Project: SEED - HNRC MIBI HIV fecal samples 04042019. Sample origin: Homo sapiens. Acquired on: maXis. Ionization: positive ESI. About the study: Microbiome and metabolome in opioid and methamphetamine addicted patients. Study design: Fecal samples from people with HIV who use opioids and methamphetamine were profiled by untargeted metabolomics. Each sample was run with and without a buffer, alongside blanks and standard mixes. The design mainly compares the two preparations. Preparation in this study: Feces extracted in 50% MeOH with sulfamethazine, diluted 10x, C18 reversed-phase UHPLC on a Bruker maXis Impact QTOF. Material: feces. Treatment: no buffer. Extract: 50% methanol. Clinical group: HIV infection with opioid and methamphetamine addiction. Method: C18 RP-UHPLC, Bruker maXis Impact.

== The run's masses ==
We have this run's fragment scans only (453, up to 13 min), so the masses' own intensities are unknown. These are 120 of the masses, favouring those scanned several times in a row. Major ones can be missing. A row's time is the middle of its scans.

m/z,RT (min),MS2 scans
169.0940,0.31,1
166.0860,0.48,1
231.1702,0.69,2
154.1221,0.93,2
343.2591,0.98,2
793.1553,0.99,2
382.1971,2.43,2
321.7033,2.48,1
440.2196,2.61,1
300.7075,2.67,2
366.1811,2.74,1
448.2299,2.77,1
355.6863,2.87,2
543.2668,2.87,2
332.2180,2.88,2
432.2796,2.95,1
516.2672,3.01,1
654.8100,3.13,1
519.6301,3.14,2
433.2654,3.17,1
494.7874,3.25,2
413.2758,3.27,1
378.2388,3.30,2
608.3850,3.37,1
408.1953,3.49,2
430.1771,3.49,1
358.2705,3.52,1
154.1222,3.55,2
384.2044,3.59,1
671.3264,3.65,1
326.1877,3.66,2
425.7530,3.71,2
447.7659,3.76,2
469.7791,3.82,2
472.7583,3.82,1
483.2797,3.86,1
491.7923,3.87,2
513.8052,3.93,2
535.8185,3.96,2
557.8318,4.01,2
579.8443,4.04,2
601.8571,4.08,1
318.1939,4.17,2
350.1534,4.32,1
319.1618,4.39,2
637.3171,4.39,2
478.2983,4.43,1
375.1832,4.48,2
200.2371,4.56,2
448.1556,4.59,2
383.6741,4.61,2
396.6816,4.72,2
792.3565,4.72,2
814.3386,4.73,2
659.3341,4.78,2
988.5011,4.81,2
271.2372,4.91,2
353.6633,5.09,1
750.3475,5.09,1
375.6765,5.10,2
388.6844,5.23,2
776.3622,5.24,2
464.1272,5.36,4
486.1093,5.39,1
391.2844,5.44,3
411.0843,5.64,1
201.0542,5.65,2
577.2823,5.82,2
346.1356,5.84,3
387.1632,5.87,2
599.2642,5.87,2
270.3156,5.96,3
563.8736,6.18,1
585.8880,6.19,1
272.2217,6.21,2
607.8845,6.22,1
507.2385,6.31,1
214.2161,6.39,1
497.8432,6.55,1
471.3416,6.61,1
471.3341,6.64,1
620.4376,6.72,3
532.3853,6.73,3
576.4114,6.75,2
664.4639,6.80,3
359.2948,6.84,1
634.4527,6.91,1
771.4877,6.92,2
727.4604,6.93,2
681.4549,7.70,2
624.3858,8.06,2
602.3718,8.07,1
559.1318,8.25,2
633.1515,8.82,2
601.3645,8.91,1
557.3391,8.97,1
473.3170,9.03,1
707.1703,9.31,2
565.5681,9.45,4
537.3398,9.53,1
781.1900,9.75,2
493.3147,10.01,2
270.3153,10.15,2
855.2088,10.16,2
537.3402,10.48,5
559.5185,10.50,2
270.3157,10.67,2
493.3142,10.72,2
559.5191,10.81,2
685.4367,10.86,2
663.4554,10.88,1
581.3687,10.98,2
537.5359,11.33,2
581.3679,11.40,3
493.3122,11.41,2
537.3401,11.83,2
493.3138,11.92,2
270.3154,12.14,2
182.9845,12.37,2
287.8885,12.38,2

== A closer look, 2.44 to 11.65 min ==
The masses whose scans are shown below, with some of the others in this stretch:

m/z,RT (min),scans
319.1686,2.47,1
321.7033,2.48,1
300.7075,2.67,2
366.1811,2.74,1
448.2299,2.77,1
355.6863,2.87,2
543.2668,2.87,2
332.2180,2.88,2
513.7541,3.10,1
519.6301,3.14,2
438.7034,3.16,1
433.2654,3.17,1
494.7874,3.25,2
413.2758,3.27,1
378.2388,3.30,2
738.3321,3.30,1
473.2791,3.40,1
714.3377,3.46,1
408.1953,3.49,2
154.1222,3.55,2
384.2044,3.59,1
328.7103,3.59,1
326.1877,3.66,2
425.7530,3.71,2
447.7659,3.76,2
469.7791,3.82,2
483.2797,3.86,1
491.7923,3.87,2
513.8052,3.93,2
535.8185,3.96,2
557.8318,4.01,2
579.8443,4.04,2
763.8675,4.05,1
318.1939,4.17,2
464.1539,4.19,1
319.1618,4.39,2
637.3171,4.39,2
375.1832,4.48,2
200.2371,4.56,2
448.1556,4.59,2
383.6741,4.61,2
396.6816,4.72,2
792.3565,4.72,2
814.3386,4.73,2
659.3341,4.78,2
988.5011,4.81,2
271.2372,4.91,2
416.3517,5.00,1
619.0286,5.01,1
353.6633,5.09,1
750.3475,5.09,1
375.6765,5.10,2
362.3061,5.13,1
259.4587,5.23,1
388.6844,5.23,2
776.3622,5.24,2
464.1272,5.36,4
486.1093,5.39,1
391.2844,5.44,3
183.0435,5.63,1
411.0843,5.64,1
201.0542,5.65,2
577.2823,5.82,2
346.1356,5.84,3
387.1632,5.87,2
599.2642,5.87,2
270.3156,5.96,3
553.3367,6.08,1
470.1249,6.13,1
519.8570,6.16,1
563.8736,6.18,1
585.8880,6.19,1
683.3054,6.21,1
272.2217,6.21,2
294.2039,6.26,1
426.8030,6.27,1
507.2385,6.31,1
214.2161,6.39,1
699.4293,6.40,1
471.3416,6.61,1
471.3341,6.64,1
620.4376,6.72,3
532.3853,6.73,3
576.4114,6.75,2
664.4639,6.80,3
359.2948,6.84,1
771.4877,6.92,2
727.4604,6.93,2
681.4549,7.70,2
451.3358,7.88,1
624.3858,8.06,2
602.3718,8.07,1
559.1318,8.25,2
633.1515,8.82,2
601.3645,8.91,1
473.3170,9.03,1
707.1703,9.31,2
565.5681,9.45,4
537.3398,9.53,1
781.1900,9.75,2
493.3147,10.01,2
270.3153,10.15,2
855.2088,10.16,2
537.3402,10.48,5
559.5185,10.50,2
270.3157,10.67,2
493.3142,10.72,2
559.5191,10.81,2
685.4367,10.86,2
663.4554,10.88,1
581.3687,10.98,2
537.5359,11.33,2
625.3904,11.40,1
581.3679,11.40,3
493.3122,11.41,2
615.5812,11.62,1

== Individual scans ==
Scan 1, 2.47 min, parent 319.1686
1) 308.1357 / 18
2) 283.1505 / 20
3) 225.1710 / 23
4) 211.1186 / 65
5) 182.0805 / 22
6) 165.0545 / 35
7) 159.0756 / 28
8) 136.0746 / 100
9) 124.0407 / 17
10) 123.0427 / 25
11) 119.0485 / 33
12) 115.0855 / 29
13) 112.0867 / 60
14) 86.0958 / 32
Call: Small ions: 159.0756 C6H11N2O3+, 115.0855 C5H11N2O+, 86.0958 C5H12N+. Commonly read as 86.0958 (leucine or isoleucine immonium), though other structures fit.

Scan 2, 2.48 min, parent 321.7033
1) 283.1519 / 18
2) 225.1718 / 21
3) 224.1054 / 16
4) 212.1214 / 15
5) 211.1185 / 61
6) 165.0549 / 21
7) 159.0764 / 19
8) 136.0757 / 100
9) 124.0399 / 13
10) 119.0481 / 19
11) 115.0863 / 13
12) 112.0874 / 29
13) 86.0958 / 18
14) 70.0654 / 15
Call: Small ions: 115.0863 C5H11N2O+, 86.0958 C5H12N+, 70.0654 C4H8N+. Commonly read as 86.0958 (leucine or isoleucine immonium), 70.0654 (proline immonium), though other structures fit.

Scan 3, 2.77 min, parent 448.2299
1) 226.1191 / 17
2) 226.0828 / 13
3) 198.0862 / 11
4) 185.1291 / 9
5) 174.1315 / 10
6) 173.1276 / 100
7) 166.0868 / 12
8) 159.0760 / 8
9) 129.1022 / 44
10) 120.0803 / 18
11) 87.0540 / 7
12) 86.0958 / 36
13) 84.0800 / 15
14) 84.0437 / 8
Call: Small ions: 159.0760 C6H11N2O3+, 129.1022 C6H13N2O+, 120.0803 C8H10N+, 86.0958 C5H12N+, 84.0800 C5H10N+, 84.0437 C4H6NO+. Commonly read as 120.0803 (phenylalanine immonium), 86.0958 (leucine or isoleucine immonium), though other structures fit.

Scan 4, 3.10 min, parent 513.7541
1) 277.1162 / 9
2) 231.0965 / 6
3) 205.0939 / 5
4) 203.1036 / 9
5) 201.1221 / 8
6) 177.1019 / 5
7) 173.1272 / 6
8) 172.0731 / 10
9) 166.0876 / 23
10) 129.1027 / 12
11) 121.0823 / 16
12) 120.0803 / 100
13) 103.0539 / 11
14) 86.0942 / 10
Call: Small ions: 129.1027 C6H13N2O+, 120.0803 C8H10N+, 103.0539 C8H7+. Commonly read as 120.0803 (phenylalanine immonium), though other structures fit.

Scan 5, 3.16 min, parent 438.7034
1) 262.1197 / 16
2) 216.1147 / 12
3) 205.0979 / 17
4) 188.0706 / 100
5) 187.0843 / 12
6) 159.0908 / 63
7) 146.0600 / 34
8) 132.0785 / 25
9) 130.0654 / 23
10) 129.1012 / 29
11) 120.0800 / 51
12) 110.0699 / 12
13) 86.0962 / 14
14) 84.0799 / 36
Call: Small ions: 159.0908 C10H11N2+, 130.0654 C9H8N+, 120.0800 C8H10N+, 86.0962 C5H12N+, 84.0799 C5H10N+. Commonly read as 159.0908 (tryptophan immonium), 130.0654 (indole methylene), 120.0800 (phenylalanine immonium), though other structures fit.

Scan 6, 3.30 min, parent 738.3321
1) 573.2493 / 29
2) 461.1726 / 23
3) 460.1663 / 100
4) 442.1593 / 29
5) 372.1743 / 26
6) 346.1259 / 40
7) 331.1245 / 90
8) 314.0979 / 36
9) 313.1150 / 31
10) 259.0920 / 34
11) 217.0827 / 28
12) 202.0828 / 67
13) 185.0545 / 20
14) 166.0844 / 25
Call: No confident match or formula.

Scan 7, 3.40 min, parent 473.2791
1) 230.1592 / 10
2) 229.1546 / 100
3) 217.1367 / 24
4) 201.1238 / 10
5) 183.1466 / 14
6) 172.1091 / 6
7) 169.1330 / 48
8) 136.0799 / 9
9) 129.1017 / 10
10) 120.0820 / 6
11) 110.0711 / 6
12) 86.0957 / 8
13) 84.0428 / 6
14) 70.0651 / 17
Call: Small ions: 86.0957 C5H12N+, 70.0651 C4H8N+. Commonly read as 70.0651 (proline immonium), though other structures fit.

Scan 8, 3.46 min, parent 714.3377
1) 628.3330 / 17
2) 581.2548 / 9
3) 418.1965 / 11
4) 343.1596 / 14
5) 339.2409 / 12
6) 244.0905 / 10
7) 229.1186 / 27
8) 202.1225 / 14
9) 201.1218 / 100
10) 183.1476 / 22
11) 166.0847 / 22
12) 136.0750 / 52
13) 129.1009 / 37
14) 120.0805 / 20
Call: Precursor loses C3H2O3 to 628.3330. Small ions: 120.0805 C8H10N+. Commonly read as 120.0805 (phenylalanine immonium), though other structures fit.

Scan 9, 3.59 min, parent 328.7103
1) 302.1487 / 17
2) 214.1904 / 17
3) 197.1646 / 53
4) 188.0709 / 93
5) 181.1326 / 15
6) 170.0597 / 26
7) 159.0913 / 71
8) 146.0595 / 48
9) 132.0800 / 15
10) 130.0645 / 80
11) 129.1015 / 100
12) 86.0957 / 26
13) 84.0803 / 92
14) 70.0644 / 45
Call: Small ions: 86.0957 C5H12N+, 84.0803 C5H10N+, 70.0644 C4H8N+. Commonly read as 86.0957 (leucine or isoleucine immonium), 84.0803 (lysine or pipecolate immonium), 70.0644 (proline immonium), though other structures fit.

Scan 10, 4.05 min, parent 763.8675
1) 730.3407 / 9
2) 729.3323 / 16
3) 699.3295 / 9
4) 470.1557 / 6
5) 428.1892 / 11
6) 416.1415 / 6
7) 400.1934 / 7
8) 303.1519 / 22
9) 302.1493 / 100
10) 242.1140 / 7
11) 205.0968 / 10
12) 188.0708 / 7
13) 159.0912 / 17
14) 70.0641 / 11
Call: Small ions: 159.0912 C10H11N2+, 70.0641 C4H8N+. Commonly read as 159.0912 (tryptophan immonium), though other structures fit.

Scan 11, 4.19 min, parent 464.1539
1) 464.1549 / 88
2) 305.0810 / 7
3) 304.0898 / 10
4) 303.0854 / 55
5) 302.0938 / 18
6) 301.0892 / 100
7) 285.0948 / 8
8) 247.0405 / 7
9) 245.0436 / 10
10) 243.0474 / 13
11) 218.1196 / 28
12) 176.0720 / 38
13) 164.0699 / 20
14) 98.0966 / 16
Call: Small ions: 98.0966 C6H12N+.

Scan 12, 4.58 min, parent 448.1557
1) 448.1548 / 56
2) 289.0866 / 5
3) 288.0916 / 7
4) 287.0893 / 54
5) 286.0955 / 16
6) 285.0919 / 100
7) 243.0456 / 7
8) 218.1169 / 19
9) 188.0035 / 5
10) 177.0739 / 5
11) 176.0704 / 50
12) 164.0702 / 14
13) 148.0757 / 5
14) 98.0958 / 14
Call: [M+H]+ of C23H27Cl2N3O2, probably Aripiprazole, O=C1CCc2ccc(OCCCCN3CCN(c4cccc(Cl)c4Cl)CC3)cc2N1. Class: Diazinanes.
Chance of each structure for C23H27Cl2N3O2 [M+H]+: Aripiprazole, O=C1CCc2ccc(OCCCCN3CCN(c4cccc(Cl)c4Cl)CC3)cc2N1 (0.89); not listed (0.11)
Peaks: 98.0958: C6H12N+; 148.0757: C9H10NO+ (*c1ccc2c(c1)NC(=O)CC2); 164.0702: C9H10NO2+ (*Oc1ccc2c(c1)NC(=O)CC2); 176.0704: C10H10NO2+ (*COc1ccc2c(c1)NC(=O)CC2); 218.1169: C13H16NO2+ (*CCCCOc1ccc2c(c1)NC(=O)CC2); 243.0456: C11H13Cl2N2+ (*CN1CCN(c2cccc(Cl)c2Cl)CC1); 285.0919: C14H19Cl2N2+ (*CCCCN1CCN(c2cccc(Cl)c2Cl)CC1); 289.0866: C13H19Cl2N2O+ (loss of C10H9NO); 448.1548: C23H28Cl2N3O2+ precursor

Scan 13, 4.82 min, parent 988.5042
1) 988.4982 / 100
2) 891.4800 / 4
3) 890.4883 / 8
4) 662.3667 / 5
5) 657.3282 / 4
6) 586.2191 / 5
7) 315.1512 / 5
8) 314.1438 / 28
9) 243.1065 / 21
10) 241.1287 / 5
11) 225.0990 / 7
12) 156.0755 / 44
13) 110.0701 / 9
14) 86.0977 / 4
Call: Small ions: 156.0755 C6H10N3O2+, 110.0701 C5H8N3+. Commonly read as 110.0701 (histidine immonium), though other structures fit.

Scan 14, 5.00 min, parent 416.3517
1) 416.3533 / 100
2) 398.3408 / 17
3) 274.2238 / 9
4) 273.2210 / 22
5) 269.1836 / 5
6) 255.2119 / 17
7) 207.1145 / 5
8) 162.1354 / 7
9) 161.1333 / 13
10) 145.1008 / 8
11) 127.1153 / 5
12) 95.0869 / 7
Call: Ion formula C27H46NO2+; adduct and structure open. A better scan would help confirm this.

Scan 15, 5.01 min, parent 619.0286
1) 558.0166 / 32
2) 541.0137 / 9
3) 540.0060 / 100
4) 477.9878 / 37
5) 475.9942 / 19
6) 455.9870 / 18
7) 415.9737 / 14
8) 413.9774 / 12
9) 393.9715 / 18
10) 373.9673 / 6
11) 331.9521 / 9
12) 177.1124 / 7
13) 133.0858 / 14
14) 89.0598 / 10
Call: Reads as inorganic or metal-containing ion.

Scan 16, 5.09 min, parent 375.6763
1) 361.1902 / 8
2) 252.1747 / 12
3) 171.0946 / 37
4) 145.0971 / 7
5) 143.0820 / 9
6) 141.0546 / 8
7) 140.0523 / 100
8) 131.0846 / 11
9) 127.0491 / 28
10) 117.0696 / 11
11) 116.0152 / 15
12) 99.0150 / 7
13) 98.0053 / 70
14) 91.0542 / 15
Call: Small ions: 131.0846 C10H11+, 127.0491 C5H7N2O2+, 117.0696 C9H9+, 91.0542 C7H7+.

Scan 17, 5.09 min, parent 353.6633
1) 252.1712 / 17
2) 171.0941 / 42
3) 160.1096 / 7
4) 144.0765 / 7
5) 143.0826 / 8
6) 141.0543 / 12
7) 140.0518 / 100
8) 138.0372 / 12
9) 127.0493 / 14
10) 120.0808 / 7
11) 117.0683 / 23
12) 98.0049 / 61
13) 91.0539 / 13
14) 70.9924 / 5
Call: Small ions: 127.0493 C5H7N2O2+, 120.0808 C8H10N+, 91.0539 C7H7+.

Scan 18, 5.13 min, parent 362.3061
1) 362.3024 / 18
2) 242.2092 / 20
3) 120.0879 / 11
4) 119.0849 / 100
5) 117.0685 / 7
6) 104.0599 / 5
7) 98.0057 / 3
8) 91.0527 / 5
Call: Likely formula C23H40NO2 ([M]+, ion C23H40NO2+).
Peaks: 117.0685: C9H9+; 119.0849: C9H11+; 242.2092: C14H28NO2+ (loss of C9H12); 362.3024: C23H40NO2+ precursor

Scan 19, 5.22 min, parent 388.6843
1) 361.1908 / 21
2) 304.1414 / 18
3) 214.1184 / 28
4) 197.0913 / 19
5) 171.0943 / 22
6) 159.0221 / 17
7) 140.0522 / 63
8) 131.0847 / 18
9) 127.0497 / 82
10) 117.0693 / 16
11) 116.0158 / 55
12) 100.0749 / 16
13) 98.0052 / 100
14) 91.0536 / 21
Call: Small ions: 131.0847 C10H11+, 127.0497 C5H7N2O2+, 117.0693 C9H9+, 91.0536 C7H7+. Commonly read as 91.0536 (benzyl or tropylium), though other structures fit.

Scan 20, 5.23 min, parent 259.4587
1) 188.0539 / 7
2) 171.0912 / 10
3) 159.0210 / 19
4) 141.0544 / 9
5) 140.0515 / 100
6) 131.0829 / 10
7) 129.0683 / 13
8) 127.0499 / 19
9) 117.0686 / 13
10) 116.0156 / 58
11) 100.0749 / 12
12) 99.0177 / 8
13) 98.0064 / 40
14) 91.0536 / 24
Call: Not annotated.

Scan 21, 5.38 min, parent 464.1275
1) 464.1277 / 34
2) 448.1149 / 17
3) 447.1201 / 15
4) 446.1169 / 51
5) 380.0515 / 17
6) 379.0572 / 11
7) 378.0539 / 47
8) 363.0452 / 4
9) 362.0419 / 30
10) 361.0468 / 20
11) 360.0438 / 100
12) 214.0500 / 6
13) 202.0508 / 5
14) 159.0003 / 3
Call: [M+H]+ of C23H23ClFNO6; a weak lead is COc1cc2c(cc1C(O)c1cccc(Cl)c1F)c(=O)c(C(=O)O)cn2C(CO)C(C)C or something close to it. Class: Quinolines and derivatives.
Chance of each structure for C23H23ClFNO6 [M+H]+: COc1cc2c(cc1C(O)c1cccc(Cl)c1F)c(=O)c(C(=O)O)cn2C(CO)C(C)C (0.30); COc1cc2c(cc1Cc1ccc(O)c(Cl)c1F)c(=O)c(C(=O)O)cn2C(CO)C(C)C (0.22); COc1cc2c(cc1Cc1cccc(Cl)c1F)c(O)c(C(=O)O)c(=O)n2C(CO)C(C)C (0.04); not listed (0.44)
Peaks: 202.0508: C8H9FNO4+; 360.0438: C18H12ClFNO4+ (loss of C5H12O2); 362.0419: C17H13ClNO6+ (loss of C6H11F); 378.0539: C18H14ClFNO5+ (loss of C5H10O); 446.1169: C23H22ClFNO5+ (loss of H2O); 464.1277: C23H24ClFNO6+ precursor

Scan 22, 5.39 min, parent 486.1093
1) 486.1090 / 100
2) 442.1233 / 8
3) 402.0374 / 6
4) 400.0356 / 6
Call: Comes out with scan 21, and together they fit one molecule, C23H23ClFNO6, as [M+H]+ there and [M+Na]+ here. So this ion is probably C23H23ClFNNaO6+.

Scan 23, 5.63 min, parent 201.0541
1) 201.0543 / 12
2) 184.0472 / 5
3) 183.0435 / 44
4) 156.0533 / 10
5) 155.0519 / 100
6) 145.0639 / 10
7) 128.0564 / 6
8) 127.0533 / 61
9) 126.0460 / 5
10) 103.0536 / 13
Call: Likely formula C12H8O3 ([M+H]+, ion C12H9O3+).
Peaks: 103.0536: C8H7+ (loss of C4H2O3); 127.0533: C10H7+ (loss of C2H2O3); 145.0639: C10H9O+ (loss of C2O2); 183.0435: C12H7O2+ (loss of H2O); 201.0543: C12H9O3+ precursor

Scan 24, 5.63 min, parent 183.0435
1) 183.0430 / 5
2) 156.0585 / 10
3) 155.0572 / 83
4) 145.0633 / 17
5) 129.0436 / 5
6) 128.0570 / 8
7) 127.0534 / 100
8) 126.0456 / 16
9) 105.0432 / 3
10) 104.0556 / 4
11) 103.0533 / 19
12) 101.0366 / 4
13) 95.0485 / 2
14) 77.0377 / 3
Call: Elutes with scan 23, and the two masses fit one molecule, C12H8O3, as [M+H]+ there and [M+H-H2O]+ here. Without that clue: Likely calcium adduct ion: CaC6H11N2O2+.

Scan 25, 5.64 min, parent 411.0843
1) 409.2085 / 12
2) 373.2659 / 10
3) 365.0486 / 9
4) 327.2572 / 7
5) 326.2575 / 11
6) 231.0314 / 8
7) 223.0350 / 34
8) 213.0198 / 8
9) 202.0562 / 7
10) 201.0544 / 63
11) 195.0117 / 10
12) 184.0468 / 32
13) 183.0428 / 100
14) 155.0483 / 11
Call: [M+Na]+ of C23H16O6; best candidate, uncertain: Pamoic acid, O=C(O)c1cc2ccccc2c(Cc2c(O)c(C(=O)O)cc3ccccc23)c1O. Class: Naphthalenes.
Chance of each structure for C23H16O6 [M+Na]+: Pamoic acid, O=C(O)c1cc2ccccc2c(Cc2c(O)c(C(=O)O)cc3ccccc23)c1O (0.64); not listed (0.36)
Peaks: 155.0483: C11H7O+; 183.0428: C12H7O2+; 201.0544: C12H9O3+; 223.0350: C12H8NaO3+ (loss of C11H8O3)

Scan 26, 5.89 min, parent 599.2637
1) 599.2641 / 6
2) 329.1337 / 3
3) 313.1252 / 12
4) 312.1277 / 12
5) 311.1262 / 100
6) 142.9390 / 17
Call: Tentative formulas, best first: C28H43N2O10S+ 0.09.

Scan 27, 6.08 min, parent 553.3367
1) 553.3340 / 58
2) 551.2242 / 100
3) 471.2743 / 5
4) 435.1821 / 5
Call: Best ion formula, uncertain: C28H50NaO9+. This ion alone may not settle the call. Much of the strong signal is not assigned to this ion.

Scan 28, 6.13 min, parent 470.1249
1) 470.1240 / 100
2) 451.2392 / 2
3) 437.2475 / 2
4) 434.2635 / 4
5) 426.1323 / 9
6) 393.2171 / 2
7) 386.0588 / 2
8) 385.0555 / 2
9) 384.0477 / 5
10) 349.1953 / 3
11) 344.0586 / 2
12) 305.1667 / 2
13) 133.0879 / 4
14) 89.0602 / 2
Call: Tentative formulas, best first: C22H25NNaO7S+ 0.18. Precursor loses CO2 to 426.1323. Small ions: 89.0602 C4H9O2+. Commonly read as 89.0602 (polyethylene glycol unit), though other structures fit.

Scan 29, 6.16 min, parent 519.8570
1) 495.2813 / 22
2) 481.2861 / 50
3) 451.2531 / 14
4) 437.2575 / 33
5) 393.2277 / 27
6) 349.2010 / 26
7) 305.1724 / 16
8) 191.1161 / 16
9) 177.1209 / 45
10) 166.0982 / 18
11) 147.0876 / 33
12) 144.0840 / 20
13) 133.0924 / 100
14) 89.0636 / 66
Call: No annotation.

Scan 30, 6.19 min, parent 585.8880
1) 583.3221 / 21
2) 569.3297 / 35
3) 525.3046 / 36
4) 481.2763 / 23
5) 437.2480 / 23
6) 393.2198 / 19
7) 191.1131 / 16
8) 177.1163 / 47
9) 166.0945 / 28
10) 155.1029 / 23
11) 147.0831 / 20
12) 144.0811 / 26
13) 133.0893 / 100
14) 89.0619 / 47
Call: Small ions: 144.0811 C10H10N+.

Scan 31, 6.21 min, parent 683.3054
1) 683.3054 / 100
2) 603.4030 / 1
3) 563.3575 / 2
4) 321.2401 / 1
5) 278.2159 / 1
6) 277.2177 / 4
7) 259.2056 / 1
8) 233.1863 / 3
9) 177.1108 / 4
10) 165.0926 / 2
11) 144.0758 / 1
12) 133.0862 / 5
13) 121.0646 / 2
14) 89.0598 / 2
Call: Small ions: 144.0758 C5H10N3O2+, 133.0862 C6H13O3+, 121.0646 C8H9O+, 89.0598 C4H9O2+. Commonly read as 133.0862 (polyethylene glycol unit), 89.0598 (polyethylene glycol unit), though other structures fit.

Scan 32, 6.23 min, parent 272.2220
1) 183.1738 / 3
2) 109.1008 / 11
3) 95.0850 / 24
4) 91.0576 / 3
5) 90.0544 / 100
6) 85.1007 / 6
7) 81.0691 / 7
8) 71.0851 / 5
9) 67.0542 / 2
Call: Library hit: CCCCCCCCCCCC(=O)NC(C)C(=O)O; C15H29NO3; [M+H]+. Alternative with the same formula: N-Dodecanoyl-N-methylglycine.
Peaks: 81.0691: C6H9+ (loss of C9H21NO3); 85.1007: C6H13+ (loss of C9H17NO3); 90.0544: C3H8NO2+ (loss of C12H22O); 95.0850: C7H11+ (loss of C8H19NO3); 109.1008: C8H13+ (loss of C7H17NO3); 183.1738: C12H23O+ (loss of C3H7NO2)

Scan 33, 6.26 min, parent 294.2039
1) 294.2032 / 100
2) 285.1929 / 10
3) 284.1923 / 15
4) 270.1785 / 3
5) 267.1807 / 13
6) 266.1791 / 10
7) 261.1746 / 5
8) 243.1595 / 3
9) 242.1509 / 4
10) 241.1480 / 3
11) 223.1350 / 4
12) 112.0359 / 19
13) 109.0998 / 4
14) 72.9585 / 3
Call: Appears at about the same time as scan 32, and together they fit one molecule, C15H29NO3, as [M+H]+ there and [M+Na]+ here. From this scan alone: [M+Na]+ of C15H29NO3; probably N-Dodecanoyl-N-methylglycine, CCCCCCCCCCCC(=O)N(C)CC(=O)O or a near isomer.

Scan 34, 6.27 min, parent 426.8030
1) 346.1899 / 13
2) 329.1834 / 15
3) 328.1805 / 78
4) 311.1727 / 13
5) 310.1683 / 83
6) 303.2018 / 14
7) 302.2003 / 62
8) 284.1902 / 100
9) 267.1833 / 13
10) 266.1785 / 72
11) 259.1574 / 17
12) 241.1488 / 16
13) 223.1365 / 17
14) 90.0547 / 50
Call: Small ions: 90.0547 C3H8NO2+.

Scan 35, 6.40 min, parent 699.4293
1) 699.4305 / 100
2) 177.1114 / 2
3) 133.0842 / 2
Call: Ion formula C35H64NaO12+; adduct and structure open. This ion alone may not settle the call.

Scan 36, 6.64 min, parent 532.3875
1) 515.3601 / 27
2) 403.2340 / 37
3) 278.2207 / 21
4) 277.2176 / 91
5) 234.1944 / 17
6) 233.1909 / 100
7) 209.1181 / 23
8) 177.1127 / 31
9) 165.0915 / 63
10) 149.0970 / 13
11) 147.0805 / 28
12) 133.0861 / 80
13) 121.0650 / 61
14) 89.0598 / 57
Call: Precursor loses NH3 to 515.3601. Small ions: 133.0861 C6H13O3+, 121.0650 C8H9O+, 89.0598 C4H9O2+. Commonly read as 133.0861 (polyethylene glycol unit), 89.0598 (polyethylene glycol unit), though other structures fit.

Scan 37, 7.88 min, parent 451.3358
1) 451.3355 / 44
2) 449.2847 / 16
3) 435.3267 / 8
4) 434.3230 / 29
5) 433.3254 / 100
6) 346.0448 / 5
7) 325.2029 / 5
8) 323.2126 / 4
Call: Tentative formulas, best first: C22H47N2O7+ 0.20. Precursor loses H2O to 433.3254.

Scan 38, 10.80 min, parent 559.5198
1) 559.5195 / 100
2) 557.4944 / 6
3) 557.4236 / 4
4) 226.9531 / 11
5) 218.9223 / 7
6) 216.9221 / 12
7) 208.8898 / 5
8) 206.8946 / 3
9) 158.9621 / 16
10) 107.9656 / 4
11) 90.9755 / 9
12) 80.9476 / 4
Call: Reads as inorganic or metal-containing ion.

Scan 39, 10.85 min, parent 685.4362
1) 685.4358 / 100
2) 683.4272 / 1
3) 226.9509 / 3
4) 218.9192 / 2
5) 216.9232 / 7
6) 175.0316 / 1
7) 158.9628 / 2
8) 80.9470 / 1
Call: Ion formula C42H63NaO4P+; adduct and structure open. This ion alone may not settle the call.

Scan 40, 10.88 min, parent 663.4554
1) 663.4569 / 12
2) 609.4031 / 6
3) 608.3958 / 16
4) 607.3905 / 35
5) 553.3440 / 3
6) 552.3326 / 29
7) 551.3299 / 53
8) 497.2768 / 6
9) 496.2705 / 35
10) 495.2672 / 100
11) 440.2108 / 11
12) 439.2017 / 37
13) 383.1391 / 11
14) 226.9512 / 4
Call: [M+H]+ of C42H63O4P, probably Tris(2,4-di-tert-butylphenyl)phosphate, CC(C)(C)c1ccc(OP(=O)(Oc2ccc(C(C)(C)C)cc2C(C)(C)C)Oc2ccc(C(C)(C)C)cc2C(C)(C)C)c(C(C)(C)C)c1. Class: Organic phosphoric acids and derivatives.
Chance of each structure for C42H63O4P [M+H]+: Tris(2,4-di-tert-butylphenyl)phosphate, CC(C)(C)c1ccc(OP(=O)(Oc2ccc(C(C)(C)C)cc2C(C)(C)C)Oc2ccc(C(C)(C)C)cc2C(C)(C)C)c(C(C)(C)C)c1 (0.84); not listed (0.16)
Peaks: 383.1391: C22H24O4P+; 439.2017: C26H32O4P+; 440.2108: C26H33O4P+•; 552.3326: C34H49O4P+•; 607.3905: C38H56O4P+ (loss of C4H8); 609.4031: C38H58O4P+ (loss of C4H6); 663.4569: C42H64O4P+ precursor

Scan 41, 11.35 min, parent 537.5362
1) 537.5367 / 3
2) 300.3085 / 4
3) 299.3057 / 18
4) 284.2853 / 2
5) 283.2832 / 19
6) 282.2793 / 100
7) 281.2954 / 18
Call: [M+H]+ of C34H68N2O2; a weak lead is N-[2-(hexadecanoylamino)ethyl]hexadecanamide, CCCCCCCCCCCCCCCC(=O)NCCNC(=O)CCCCCCCCCCCCCCC or something close to it. Class: Fatty Acyls.
Peaks: 281.2954: C18H37N2+; 282.2793: C18H36NO+; 299.3057: C18H39N2O+; 537.5367: C34H69N2O2+ precursor

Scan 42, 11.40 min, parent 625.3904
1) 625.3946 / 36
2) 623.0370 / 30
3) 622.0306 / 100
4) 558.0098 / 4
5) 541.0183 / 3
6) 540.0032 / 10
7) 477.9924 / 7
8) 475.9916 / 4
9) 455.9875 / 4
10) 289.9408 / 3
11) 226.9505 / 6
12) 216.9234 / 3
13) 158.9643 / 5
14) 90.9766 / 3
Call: Ion formula C32H58NaO10+; adduct and structure open. This ion alone may not settle the call. Much of the strong signal is not assigned to this ion.

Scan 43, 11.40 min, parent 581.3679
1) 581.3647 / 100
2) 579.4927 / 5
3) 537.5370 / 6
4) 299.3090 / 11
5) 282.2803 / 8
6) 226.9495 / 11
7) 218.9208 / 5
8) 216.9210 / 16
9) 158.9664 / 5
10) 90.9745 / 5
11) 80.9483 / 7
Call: Best ion formula, uncertain: C30H54NaO9+. This ion alone may not settle the call.

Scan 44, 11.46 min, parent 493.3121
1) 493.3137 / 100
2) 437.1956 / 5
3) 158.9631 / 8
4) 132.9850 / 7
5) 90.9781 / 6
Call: Best ion formula, uncertain: C26H46NaO7+. This ion alone may not settle the call.

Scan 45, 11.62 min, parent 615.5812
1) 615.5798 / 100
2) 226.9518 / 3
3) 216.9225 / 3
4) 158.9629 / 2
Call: Reads as inorganic or metal-containing ion. A better scan would help confirm this.

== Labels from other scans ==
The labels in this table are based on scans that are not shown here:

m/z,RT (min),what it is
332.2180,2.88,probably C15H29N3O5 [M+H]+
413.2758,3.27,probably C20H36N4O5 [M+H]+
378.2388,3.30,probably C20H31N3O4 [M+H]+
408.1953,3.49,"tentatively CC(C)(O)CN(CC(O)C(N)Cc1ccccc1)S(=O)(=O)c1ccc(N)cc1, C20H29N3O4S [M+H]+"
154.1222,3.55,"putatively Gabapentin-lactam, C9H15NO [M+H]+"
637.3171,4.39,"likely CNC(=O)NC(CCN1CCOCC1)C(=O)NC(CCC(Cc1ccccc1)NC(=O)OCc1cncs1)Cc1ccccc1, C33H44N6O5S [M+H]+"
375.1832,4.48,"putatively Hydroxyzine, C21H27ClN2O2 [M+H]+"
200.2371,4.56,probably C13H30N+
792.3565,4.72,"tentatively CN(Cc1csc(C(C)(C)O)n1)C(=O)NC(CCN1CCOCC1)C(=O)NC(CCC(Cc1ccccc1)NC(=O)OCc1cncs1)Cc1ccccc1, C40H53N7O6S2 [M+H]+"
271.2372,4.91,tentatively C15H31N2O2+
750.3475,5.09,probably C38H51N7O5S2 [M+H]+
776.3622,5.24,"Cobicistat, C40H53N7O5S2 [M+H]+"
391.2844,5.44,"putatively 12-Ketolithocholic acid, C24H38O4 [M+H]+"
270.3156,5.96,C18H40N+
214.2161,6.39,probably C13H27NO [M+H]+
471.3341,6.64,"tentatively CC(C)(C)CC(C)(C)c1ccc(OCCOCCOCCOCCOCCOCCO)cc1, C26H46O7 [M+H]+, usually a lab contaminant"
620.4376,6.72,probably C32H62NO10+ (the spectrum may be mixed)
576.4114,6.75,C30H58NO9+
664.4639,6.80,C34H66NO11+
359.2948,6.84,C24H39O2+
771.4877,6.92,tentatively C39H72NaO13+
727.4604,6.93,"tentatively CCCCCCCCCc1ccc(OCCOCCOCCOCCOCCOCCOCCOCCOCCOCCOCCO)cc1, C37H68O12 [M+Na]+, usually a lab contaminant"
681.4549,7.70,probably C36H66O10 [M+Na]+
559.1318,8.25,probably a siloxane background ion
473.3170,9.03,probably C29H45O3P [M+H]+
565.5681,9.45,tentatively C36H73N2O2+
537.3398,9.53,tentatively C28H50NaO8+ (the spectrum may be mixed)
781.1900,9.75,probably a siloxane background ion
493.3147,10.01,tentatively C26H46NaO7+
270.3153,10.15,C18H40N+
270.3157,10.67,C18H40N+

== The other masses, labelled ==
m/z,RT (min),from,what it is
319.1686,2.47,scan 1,unknown
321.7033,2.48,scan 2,unknown
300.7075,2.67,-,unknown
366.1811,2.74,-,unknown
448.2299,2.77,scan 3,unknown
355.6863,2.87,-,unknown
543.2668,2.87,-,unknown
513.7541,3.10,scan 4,unknown
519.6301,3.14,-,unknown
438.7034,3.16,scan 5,unknown
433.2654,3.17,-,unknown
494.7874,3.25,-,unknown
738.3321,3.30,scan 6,unknown
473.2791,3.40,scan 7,unknown
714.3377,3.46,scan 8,unknown
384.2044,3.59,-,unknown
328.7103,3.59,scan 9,unknown
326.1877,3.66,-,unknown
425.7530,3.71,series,"probably an ethoxylated polymer, in a series 44.026 Da apart in neutral mass"
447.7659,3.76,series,"probably an ethoxylated polymer, in a series 44.026 Da apart in neutral mass"
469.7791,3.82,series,"probably an ethoxylated polymer, in a series 44.026 Da apart in neutral mass"
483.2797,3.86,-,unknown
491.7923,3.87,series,"probably an ethoxylated polymer, in a series 44.026 Da apart in neutral mass"
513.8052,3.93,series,"probably an ethoxylated polymer, in a series 44.026 Da apart in neutral mass"
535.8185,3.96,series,"probably an ethoxylated polymer, in a series 44.026 Da apart in neutral mass"
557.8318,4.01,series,"probably an ethoxylated polymer, in a series 44.026 Da apart in neutral mass"
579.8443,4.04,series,"probably an ethoxylated polymer, in a series 44.026 Da apart in neutral mass"
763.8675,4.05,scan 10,unknown
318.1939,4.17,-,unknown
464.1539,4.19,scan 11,unknown
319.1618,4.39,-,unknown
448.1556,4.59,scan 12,"likely Aripiprazole, C23H27Cl2N3O2 [M+H]+"
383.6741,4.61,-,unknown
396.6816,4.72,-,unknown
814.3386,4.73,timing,probably [M+Na]+ of the molecule that gives 792.3565 (C40H53N7O6S2)
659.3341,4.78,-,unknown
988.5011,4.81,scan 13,unknown
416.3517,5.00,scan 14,probably C27H46NO2+
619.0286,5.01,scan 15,probably an inorganic or metal-containing ion
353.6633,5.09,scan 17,unknown
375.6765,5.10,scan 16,unknown
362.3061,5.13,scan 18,probably C23H40NO2 [M]+
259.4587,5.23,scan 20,unknown
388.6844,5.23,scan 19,unknown
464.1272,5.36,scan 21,"tentatively COc1cc2c(cc1C(O)c1cccc(Cl)c1F)c(=O)c(C(=O)O)cn2C(CO)C(C)C or an isomer, C23H23ClFNO6 [M+H]+"
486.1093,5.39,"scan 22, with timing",probably [M+Na]+ of the molecule that gives 464.1272 (C23H23ClFNO6)
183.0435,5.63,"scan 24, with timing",probably [M+H-H2O]+ of the molecule that gives 201.0542 (C12H8O3)
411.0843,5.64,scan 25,"tentatively Pamoic acid, C23H16O6 [M+Na]+"
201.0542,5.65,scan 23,probably C12H8O3 [M+H]+
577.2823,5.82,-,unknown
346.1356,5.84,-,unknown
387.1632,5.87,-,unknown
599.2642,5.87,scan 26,unknown
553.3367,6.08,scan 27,tentatively C28H50NaO9+ (the spectrum may be mixed)
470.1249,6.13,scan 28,unknown
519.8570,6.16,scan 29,unknown
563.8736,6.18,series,"probably an ethoxylated polymer, in a series 44.026 Da apart in neutral mass"
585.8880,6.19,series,"probably an ethoxylated polymer, in a series 44.026 Da apart in neutral mass"
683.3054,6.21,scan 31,unknown
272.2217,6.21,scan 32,"putatively CCCCCCCCCCCC(=O)NC(C)C(=O)O or an isomer, C15H29NO3 [M+H]+"
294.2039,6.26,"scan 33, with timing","likely N-Dodecanoyl-N-methylglycine or an isomer, C15H29NO3 [M+Na]+, usually a lab contaminant, though it may just be [M+Na]+ of the molecule that gives 272.2217 (putatively CCCCCCCCCCCC(=O)NC(C)C(=O)O or an isomer)"
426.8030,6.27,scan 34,unknown
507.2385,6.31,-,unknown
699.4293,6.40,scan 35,probably C35H64NaO12+
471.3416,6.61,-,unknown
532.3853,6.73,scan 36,unknown
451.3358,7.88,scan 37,unknown
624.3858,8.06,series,"probably an ethoxylated polymer, in a series 44.026 Da apart in neutral mass"
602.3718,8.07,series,"probably an ethoxylated polymer, in a series 44.026 Da apart in neutral mass"
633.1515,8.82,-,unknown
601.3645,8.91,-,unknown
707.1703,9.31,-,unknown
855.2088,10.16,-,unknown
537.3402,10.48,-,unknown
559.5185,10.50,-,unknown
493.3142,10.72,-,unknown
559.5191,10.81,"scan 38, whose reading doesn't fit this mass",unknown
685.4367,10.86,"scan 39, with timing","probably [M+Na]+ of the molecule that gives 663.4554 (likely Tris(2,4-di-tert-butylphenyl)phosphate), usually a lab contaminant"
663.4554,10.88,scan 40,"likely Tris(2,4-di-tert-butylphenyl)phosphate, C42H63O4P [M+H]+, usually a lab contaminant"
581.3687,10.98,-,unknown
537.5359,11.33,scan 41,"tentatively N-[2-(hexadecanoylamino)ethyl]hexadecanamide or an isomer, C34H68N2O2 [M+H]+, usually a lab contaminant"
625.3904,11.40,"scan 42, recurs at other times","probably C32H58NaO10+ (the spectrum may be mixed) (perhaps background, or a peak's tail)"
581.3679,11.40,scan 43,tentatively C30H54NaO9+
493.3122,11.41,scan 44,tentatively C26H46NaO7+
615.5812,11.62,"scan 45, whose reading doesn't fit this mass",unknown

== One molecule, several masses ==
- At 4.72 min, 2 masses probably come from one molecule, tentatively CN(Cc1csc(C(C)(C)O)n1)C(=O)NC(CCN1CCOCC1)C(=O)NC(CCC(Cc1ccccc1)NC(=O)OCc1cncs1)Cc1ccccc1 (C40H53N7O6S2): 792.3565 [M+H]+ and 814.3386 [M+Na]+.
- At 5.36 min, 2 masses probably come from one molecule, tentatively COc1cc2c(cc1C(O)c1cccc(Cl)c1F)c(=O)c(C(=O)O)cn2C(CO)C(C)C or an isomer (C23H23ClFNO6): 464.1272 [M+H]+ and 486.1093 [M+Na]+.
- At 5.65 min, 2 masses probably come from one molecule, C12H8O3: 201.0542 [M+H]+ and 183.0435 [M+H-H2O]+.
- At 10.88 min, 2 masses probably come from one molecule, likely Tris(2,4-di-tert-butylphenyl)phosphate (C42H63O4P), usually a lab contaminant: 663.4554 [M+H]+ and 685.4367 [M+Na]+.